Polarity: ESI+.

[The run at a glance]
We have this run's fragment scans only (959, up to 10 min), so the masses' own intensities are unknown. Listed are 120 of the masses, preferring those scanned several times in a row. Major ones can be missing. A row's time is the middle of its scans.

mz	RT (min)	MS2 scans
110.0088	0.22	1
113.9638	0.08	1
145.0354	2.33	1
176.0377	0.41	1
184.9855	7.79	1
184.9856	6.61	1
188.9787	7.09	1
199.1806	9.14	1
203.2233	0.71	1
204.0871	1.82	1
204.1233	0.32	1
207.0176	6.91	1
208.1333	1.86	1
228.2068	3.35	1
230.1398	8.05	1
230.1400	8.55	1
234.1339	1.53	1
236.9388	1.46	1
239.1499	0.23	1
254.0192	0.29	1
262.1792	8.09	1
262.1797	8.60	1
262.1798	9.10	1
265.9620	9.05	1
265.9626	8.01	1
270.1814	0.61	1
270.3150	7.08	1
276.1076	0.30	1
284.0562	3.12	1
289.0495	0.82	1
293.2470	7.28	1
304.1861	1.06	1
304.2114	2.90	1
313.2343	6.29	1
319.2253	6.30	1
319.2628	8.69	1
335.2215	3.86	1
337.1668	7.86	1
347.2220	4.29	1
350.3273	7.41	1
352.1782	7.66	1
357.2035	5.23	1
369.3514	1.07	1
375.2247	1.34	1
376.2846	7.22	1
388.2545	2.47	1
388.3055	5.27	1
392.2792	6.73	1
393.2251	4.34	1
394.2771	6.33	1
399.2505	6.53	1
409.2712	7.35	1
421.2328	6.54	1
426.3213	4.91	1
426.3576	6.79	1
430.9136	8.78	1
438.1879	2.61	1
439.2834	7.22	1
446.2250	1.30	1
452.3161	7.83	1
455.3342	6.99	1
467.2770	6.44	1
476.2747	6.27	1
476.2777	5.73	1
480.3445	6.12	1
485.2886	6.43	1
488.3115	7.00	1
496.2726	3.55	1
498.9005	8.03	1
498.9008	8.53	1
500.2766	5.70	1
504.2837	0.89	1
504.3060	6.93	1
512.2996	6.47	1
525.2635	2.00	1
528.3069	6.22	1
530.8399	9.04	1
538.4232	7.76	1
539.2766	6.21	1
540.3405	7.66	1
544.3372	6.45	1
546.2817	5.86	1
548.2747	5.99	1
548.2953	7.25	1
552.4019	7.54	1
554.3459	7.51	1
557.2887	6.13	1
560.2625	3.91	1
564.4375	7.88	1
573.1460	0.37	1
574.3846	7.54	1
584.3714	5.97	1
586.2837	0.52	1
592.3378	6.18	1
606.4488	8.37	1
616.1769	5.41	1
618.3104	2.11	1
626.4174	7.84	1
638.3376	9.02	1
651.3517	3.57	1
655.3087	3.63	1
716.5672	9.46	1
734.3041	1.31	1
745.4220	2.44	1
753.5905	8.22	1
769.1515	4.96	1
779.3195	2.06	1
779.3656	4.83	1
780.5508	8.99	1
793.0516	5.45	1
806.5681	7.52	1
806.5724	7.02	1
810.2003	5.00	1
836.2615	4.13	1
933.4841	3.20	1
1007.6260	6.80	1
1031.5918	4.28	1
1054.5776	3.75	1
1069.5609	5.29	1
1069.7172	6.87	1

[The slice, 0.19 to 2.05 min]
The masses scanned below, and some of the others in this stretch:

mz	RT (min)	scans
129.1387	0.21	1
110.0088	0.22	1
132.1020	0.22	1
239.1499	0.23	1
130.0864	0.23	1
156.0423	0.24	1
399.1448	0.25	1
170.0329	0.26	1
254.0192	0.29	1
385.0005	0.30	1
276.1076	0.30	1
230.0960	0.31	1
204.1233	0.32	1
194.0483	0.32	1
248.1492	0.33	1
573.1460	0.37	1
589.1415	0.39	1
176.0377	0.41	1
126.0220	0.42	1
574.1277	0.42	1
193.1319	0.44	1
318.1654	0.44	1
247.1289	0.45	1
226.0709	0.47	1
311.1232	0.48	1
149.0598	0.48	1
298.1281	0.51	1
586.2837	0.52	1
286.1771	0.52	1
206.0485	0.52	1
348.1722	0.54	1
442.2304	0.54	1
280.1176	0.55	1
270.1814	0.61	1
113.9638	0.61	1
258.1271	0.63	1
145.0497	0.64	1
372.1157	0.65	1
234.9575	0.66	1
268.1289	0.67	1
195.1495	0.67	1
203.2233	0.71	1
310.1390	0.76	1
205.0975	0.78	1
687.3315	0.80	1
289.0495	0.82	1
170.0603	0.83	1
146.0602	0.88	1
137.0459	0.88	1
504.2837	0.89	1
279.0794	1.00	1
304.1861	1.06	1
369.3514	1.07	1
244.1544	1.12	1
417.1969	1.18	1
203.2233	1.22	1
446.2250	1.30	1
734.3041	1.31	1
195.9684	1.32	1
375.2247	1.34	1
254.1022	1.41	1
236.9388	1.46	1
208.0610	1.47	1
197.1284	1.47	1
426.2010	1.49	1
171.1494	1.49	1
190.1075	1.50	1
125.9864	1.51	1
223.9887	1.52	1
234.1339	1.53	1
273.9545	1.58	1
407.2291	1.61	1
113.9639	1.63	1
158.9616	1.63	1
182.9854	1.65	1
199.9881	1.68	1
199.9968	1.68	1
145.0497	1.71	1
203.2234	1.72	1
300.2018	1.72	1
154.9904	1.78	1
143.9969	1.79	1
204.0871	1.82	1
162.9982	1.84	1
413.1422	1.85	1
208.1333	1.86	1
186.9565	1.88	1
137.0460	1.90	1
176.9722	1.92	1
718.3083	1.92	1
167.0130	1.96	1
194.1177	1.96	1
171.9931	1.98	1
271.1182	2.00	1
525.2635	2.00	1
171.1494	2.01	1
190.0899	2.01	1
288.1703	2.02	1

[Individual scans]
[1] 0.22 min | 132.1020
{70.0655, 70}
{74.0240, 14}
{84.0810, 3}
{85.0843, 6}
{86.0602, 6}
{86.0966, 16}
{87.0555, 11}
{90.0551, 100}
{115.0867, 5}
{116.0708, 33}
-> Mass differences fit C3H6 to 90.0551, CH2O2 to 86.0966. Assigned ions: 116.0708 C5H10NO2+, 90.0551 C3H8NO2+, 86.0966 C5H12N+, 86.0602 C4H8NO+, 74.0240 C2H4NO2+, 70.0655 C4H8N+. Likely formula C6H13NO2 ([M+H]+, ion C6H14NO2+). Confidence 0.87.
Ranked candidates for C6H13NO2 [M+H]+:
Leucine, CC(C)CC(N)C(=O)O 14%
Isoleucine, CCC(C)C(N)C(=O)O 6%
not listed 80%

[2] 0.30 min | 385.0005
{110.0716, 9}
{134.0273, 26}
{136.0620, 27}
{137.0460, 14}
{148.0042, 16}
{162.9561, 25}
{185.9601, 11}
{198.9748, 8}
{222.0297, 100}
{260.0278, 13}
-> Fragments with one fitting formula: 137.0460 C5H5N4O+, 136.0620 C5H6N5+. Commonly read as 136.0620 (protonated adenine), though other structures fit.

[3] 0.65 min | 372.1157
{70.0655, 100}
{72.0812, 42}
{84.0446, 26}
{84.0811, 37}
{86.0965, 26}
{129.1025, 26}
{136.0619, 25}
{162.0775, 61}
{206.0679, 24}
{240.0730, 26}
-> Mass differences fit C5H8O4 to 240.0730. Ranked ion formulas (unconfirmed): C13H18N5O8+, score 0.51. Top candidate: [M+H]+ of C13H17N5O8. Assuming C13H18N5O8+: peaks explained: 162.0775 C7H8N5+, 129.1025 C6H13N2O+, 84.0811 C5H10N+, 84.0446 C4H6NO+, 72.0812 C4H10N+, 70.0655 C4H8N+.

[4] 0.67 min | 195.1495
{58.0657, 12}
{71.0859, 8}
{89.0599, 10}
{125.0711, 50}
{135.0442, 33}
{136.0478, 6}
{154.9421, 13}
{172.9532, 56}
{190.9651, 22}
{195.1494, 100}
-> Tentative composition C11H19N2O+. Another ion of the same compound would help confirm this.

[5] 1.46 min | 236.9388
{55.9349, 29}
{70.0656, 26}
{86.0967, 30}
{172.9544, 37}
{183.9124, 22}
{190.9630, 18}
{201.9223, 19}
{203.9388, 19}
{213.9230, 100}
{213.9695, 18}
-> Likely inorganic or metal-containing ion. Confidence 0.80.

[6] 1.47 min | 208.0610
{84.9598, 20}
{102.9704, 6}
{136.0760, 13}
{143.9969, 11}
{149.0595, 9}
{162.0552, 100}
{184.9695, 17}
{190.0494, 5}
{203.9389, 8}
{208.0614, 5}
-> Probably not a sample metabolite as such: calcium adduct ion, CaC4H14N3O4+. Confidence 0.60.

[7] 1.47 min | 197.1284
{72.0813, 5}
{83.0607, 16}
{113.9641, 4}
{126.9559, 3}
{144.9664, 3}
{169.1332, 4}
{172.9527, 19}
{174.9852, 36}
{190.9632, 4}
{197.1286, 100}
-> Mass differences fit CO to 169.1332. Composition C10H17N2O2+; not identified further. This scan alone may not settle the call.

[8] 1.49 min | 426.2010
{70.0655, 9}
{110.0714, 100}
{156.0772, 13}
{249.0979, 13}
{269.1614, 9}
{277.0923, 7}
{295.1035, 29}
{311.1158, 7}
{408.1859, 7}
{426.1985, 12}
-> Fragments with one fitting formula: 110.0714 C5H8N3+, 70.0655 C4H8N+. Commonly read as 110.0714 (histidine immonium), though other structures fit.

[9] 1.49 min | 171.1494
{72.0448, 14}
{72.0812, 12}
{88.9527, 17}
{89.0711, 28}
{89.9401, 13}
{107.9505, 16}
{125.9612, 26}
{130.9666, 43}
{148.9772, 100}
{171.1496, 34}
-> Tentative composition C9H19N2O+. Much of the strong signal is not assigned to this ion.

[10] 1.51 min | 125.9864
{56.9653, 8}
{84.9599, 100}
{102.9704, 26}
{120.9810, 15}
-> Probably not a sample metabolite as such: calcium adduct ion, CaC3H4NO2+. Confidence 0.65.

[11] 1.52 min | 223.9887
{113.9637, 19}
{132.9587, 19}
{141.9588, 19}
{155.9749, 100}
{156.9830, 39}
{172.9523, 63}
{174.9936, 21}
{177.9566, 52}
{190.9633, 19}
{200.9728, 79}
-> Likely inorganic or metal-containing ion. Confidence 0.80.

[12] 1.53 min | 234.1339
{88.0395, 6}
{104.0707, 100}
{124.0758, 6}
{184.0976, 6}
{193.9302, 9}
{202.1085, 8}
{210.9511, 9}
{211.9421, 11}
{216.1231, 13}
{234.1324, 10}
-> Mass differences fit H2O to 216.1231. Assigned ions: 216.1231 C10H18NO4+, 202.1085 C9H16NO4+, 184.0976 C9H14NO3+, 124.0758 C7H10NO+, 104.0707 C4H10NO2+, 88.0395 C3H6NO2+. Tentatively Methyl pantothenate, COC(=O)CCNC(=O)C(O)C(C)(C)CO (C10H19NO5, [M+H]+). Confidence 0.56. Class: Carboxylic acids and derivatives.
Ranked candidates for C10H19NO5 [M+H]+:
Methyl pantothenate, COC(=O)CCNC(=O)C(O)C(C)(C)CO 56%
not listed 44%

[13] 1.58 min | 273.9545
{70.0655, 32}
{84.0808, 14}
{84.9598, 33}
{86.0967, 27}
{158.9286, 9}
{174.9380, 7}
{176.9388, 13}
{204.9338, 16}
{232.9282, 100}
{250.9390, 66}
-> Likely inorganic or metal-containing ion. Confidence 0.80.

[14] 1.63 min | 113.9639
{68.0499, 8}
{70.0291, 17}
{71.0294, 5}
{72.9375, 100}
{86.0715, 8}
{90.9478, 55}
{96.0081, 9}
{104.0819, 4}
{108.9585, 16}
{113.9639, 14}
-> Probably not a sample metabolite as such: iron adduct ion, FeC2H4NO+. Confidence 0.97.

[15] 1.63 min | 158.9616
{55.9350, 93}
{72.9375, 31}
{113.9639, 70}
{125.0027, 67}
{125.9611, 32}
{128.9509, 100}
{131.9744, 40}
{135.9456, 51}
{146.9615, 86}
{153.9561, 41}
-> Likely salt cluster ion. Confidence 0.80.

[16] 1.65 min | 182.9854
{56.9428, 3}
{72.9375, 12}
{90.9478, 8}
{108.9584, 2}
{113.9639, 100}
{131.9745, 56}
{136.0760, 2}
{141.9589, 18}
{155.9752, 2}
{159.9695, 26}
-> Likely inorganic or metal-containing ion. Confidence 0.80.

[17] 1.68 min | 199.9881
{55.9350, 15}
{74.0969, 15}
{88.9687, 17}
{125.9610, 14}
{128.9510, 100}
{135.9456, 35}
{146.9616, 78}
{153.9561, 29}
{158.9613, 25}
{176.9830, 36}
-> Likely inorganic or metal-containing ion. Confidence 0.80.

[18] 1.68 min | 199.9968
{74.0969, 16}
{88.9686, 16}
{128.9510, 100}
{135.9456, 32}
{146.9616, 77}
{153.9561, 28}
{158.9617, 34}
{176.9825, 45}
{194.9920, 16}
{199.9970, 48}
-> Likely inorganic or metal-containing ion. Confidence 0.80.

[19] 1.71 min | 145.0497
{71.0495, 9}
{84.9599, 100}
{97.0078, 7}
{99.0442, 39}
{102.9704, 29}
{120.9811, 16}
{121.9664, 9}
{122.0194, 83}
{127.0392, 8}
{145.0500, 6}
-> Mass differences fit CH2O2 to 99.0442. Fragments: 99.0442 C5H7O2+, 71.0495 C4H7O+. Tentative composition C6H9O4+. Much of the strong signal is not assigned to this ion.

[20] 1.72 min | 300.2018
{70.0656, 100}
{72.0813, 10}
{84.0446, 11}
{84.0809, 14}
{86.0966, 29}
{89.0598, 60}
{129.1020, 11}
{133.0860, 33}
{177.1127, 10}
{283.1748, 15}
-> Mass differences fit NH3 to 283.1748. Composition C12H30NO7+; not identified further. Confidence 0.92. Class: Organooxygen compounds. This scan alone may not settle the call.

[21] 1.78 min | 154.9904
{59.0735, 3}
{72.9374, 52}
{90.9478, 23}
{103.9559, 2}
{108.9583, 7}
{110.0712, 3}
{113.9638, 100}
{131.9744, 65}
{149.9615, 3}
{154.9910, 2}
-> Likely inorganic or metal-containing ion. Confidence 0.80.

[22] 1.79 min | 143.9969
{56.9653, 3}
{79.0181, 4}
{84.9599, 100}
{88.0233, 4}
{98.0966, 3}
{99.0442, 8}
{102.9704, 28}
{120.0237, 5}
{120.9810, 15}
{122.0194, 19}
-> Likely inorganic or metal-containing ion. Confidence 0.80.

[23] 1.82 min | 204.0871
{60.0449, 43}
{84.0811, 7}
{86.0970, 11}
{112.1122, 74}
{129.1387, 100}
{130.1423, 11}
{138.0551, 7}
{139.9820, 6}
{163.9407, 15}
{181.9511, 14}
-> Fragments with one fitting formula: 138.0551 C7H8NO2+, 86.0970 C5H12N+, 84.0811 C5H10N+, 60.0449 C2H6NO+.

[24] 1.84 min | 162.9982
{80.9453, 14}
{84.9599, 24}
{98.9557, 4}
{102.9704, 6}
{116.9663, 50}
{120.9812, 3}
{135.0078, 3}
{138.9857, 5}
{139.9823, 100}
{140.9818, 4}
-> Likely inorganic or metal-containing ion. This scan alone may not settle the call. Confidence 0.78.

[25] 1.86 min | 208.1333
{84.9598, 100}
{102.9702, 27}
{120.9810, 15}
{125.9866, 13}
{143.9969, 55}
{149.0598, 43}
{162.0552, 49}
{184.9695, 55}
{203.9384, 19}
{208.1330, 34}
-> Mass differences fit C3H9N to 149.0598. Tentative composition C12H18NO2+. Much of the strong signal is not assigned to this ion.

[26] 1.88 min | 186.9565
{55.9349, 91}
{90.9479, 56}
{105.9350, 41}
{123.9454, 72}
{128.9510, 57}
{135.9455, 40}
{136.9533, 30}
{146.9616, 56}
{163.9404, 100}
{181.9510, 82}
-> Likely inorganic or metal-containing ion. Confidence 0.80.

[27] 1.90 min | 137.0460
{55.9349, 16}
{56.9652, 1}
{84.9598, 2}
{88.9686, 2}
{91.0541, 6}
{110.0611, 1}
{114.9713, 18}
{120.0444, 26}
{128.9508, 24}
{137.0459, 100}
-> Tentative composition C5H5N4O+. May be an in-source fragment.

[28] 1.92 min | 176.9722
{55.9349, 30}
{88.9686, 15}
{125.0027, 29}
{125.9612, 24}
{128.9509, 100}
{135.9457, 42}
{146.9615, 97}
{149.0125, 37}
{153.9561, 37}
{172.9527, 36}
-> Likely inorganic or metal-containing ion. Confidence 0.80.

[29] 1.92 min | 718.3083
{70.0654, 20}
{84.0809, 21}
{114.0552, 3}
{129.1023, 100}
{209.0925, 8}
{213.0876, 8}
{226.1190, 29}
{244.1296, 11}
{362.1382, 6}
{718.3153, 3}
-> Peaks explained: 226.1190 C10H16N3O3+, 129.1023 C6H13N2O+, 84.0809 C5H10N+. Tentative composition C29H48N7O12S+. Confidence 0.69.

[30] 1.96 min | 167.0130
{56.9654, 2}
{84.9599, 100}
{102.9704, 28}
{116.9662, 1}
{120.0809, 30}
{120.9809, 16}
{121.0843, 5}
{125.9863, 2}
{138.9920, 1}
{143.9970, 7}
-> Probably not a sample metabolite as such: calcium adduct ion, CaC5H7N2O2+. Confidence 0.86.

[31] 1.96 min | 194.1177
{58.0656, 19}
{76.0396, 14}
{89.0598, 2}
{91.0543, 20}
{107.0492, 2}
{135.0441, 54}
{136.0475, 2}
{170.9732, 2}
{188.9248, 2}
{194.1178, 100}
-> Mass differences fit C3H9N to 135.0441. Assigned ions: 135.0441 C8H7O2+, 91.0543 C7H7+, 76.0396 C2H6NO2+, 58.0656 C3H8N+. Tentatively (4-carboxyphenyl)methyl-trimethylazanium, C[N+](C)(C)Cc1ccc(C(=O)O)cc1 (C11H16NO2, [M]+). Confidence 0.54.
Ranked candidates for C11H16NO2 [M]+:
(4-carboxyphenyl)methyl-trimethylazanium, C[N+](C)(C)Cc1ccc(C(=O)O)cc1 54%
(3-carboxyphenyl)methyl-trimethylazanium, C[N+](C)(C)Cc1cccc(C(=O)O)c1 6%
not listed 40%

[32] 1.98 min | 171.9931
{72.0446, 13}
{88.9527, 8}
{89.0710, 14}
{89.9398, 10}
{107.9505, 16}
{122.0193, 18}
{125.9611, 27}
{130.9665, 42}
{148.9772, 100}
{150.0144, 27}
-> Likely inorganic or metal-containing ion. Confidence 0.80.

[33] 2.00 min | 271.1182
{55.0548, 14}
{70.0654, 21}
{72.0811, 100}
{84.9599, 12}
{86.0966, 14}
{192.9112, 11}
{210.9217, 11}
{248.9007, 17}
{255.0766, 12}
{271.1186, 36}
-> Fragments with one fitting formula: 86.0966 C5H12N+, 72.0811 C4H10N+, 70.0654 C4H8N+, 55.0548 C4H7+. Commonly read as 70.0654 (proline immonium), though other structures fit.

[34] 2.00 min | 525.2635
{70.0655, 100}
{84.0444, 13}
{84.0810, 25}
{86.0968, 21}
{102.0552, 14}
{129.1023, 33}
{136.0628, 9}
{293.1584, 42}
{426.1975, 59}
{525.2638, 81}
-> Likely formula C21H38N6O8 ([M+Na]+, ion C21H38N6NaO8+). Confidence 0.89. Class: Carboxylic acids and derivatives. This scan alone may not settle the call.
Ranked candidates for C21H38N6O8 [M+Na]+:
CC(NC(=O)C(N)CCC(N)=O)C(=O)NC(C(=O)NC(CO)C(=O)NC(C(=O)O)C(C)C)C(C)C (in silico) 16%
not listed 84%

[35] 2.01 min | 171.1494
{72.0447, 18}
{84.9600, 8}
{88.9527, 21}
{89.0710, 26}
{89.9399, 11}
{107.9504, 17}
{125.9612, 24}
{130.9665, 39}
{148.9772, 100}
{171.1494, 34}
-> Fragment formulas: 89.0710 C3H9N2O+, 72.0447 C3H6NO+. Tentative composition C9H19N2O+. Much of the strong signal is not assigned to this ion.

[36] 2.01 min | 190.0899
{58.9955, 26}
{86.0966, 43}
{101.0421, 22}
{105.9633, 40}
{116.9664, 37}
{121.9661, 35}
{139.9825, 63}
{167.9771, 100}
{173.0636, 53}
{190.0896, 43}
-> Mass differences fit NH3 to 173.0636. Assigned ions: 173.0636 C8H13O2S+, 86.0966 C5H12N+, 58.9955 C2H3S+. Likely formula C8H15NO2S ([M+H]+, ion C8H16NO2S+). Much of the strong signal is not assigned to this ion.

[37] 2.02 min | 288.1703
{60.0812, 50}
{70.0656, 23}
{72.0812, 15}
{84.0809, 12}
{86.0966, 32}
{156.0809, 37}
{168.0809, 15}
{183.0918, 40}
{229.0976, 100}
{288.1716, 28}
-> Mass differences fit C3H9N to 229.0976. Fragment formulas: 229.0976 C13H13N2O2+, 183.0918 C12H11N2+, 156.0809 C11H10N+, 60.0812 C3H10N+. Tentative composition C16H22N3O2+. Confidence 0.59.
Ranked candidates for C16H22N3O2 [M]+:
C[N+](C)(C)CC1NC(C(=O)O)Cc2c1[nH]c1ccccc21 (in silico) 20%
not listed 80%

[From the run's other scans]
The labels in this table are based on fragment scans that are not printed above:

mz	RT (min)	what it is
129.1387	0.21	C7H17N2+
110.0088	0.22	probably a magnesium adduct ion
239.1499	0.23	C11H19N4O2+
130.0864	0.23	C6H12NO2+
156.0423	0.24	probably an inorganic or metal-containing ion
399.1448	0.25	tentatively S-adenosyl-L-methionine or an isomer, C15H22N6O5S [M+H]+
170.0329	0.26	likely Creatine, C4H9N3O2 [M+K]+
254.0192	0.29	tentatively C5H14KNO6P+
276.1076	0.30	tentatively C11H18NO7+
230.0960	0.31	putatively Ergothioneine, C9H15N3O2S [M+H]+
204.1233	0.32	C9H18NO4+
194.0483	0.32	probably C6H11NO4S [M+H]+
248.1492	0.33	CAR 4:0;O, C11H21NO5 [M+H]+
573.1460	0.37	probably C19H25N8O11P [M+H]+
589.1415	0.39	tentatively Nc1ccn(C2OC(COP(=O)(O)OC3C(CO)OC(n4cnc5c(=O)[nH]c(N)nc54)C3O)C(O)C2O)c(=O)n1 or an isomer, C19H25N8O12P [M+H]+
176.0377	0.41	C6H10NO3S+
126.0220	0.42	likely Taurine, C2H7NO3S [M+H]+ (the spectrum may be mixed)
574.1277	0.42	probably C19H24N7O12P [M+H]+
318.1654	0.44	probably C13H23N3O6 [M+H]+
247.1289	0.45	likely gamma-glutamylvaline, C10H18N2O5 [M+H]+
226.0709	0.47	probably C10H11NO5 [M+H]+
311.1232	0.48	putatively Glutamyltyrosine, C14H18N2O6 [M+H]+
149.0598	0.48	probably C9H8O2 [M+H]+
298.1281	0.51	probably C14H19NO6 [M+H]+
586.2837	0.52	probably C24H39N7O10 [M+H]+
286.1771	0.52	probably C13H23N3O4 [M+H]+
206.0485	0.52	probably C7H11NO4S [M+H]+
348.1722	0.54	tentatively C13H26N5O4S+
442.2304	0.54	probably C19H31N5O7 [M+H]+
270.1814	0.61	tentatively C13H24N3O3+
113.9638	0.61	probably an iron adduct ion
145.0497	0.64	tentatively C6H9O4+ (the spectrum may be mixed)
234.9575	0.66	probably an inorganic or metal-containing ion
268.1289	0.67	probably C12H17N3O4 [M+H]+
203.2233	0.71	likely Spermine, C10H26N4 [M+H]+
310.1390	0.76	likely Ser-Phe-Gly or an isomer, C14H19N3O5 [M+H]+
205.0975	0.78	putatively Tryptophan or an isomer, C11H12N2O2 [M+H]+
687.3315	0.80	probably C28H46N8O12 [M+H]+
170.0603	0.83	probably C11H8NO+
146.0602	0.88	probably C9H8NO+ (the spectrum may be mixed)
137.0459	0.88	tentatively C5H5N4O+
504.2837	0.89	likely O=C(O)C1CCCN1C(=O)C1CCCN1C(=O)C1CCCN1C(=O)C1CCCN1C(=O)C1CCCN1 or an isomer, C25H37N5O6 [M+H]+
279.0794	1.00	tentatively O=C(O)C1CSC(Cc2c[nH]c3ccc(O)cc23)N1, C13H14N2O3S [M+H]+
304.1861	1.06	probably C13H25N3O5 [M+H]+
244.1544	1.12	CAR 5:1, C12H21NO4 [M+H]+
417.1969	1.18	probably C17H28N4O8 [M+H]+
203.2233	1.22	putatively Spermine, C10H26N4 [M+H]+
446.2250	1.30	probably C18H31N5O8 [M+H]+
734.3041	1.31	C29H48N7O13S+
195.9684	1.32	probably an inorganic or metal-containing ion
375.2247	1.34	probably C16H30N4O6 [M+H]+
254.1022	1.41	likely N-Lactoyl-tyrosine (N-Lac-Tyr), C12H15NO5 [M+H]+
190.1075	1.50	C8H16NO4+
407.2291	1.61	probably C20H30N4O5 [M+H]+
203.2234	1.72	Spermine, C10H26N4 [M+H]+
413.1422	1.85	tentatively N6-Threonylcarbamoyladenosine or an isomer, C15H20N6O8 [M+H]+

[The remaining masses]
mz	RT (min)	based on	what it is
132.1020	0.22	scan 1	probably C6H13NO2 [M+H]+
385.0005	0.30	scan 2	unassigned
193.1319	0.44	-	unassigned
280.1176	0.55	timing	probably [M+H-H2O]+ of the molecule that gives 298.1281 (C14H19NO6)
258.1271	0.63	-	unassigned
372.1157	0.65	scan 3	unassigned
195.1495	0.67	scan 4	tentatively C11H19N2O+
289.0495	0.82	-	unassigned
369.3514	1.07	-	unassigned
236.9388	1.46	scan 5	probably an inorganic or metal-containing ion
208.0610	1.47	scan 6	probably a calcium adduct ion
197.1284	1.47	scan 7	probably C10H17N2O2+
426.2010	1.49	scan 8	unassigned
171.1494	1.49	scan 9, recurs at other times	tentatively C9H19N2O+ (the spectrum may be mixed) (perhaps background, or a peak's tail)
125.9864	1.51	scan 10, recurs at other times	probably a calcium adduct ion (perhaps background, or a peak's tail)
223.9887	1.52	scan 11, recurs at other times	probably an inorganic or metal-containing ion (perhaps background, or a peak's tail)
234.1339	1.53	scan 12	tentatively Methyl pantothenate, C10H19NO5 [M+H]+
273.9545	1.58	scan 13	probably an inorganic or metal-containing ion
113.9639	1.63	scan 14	probably an iron adduct ion
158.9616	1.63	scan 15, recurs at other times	probably a salt cluster ion (perhaps background, or a peak's tail)
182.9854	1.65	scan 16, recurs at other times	probably an inorganic or metal-containing ion (perhaps background, or a peak's tail)
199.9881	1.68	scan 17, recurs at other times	probably an inorganic or metal-containing ion (perhaps background, or a peak's tail)
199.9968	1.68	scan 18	probably an inorganic or metal-containing ion
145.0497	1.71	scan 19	tentatively C6H9O4+ (the spectrum may be mixed)
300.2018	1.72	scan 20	probably C12H30NO7+
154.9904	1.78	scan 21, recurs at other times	probably an inorganic or metal-containing ion (perhaps background, or a peak's tail)
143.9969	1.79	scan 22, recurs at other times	probably an inorganic or metal-containing ion (perhaps background, or a peak's tail)
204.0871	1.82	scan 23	unassigned
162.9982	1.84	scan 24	probably an inorganic or metal-containing ion
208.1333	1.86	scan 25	tentatively C12H18NO2+ (the spectrum may be mixed)
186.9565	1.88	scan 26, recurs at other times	probably an inorganic or metal-containing ion (perhaps background, or a peak's tail)
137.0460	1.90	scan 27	tentatively C5H5N4O+
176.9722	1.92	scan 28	probably an inorganic or metal-containing ion
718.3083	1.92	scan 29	tentatively C29H48N7O12S+
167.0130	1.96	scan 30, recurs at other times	probably a calcium adduct ion (perhaps background, or a peak's tail)
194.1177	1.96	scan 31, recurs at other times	tentatively (4-carboxyphenyl)methyl-trimethylazanium, C11H16NO2 [M]+, usually a lab contaminant (perhaps background, or a peak's tail)
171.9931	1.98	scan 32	probably an inorganic or metal-containing ion
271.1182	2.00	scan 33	unassigned
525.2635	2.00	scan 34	probably C21H38N6O8 [M+Na]+
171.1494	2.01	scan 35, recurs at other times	tentatively C9H19N2O+ (the spectrum may be mixed) (perhaps background, or a peak's tail)
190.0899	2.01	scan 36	probably C8H15NO2S [M+H]+ (the spectrum may be mixed)
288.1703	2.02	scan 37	tentatively C16H22N3O2+

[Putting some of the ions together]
- At 0.51 min, 2 masses probably come from one molecule, C14H19NO6: 298.1281 [M+H]+ and 280.1176 [M+H-H2O]+.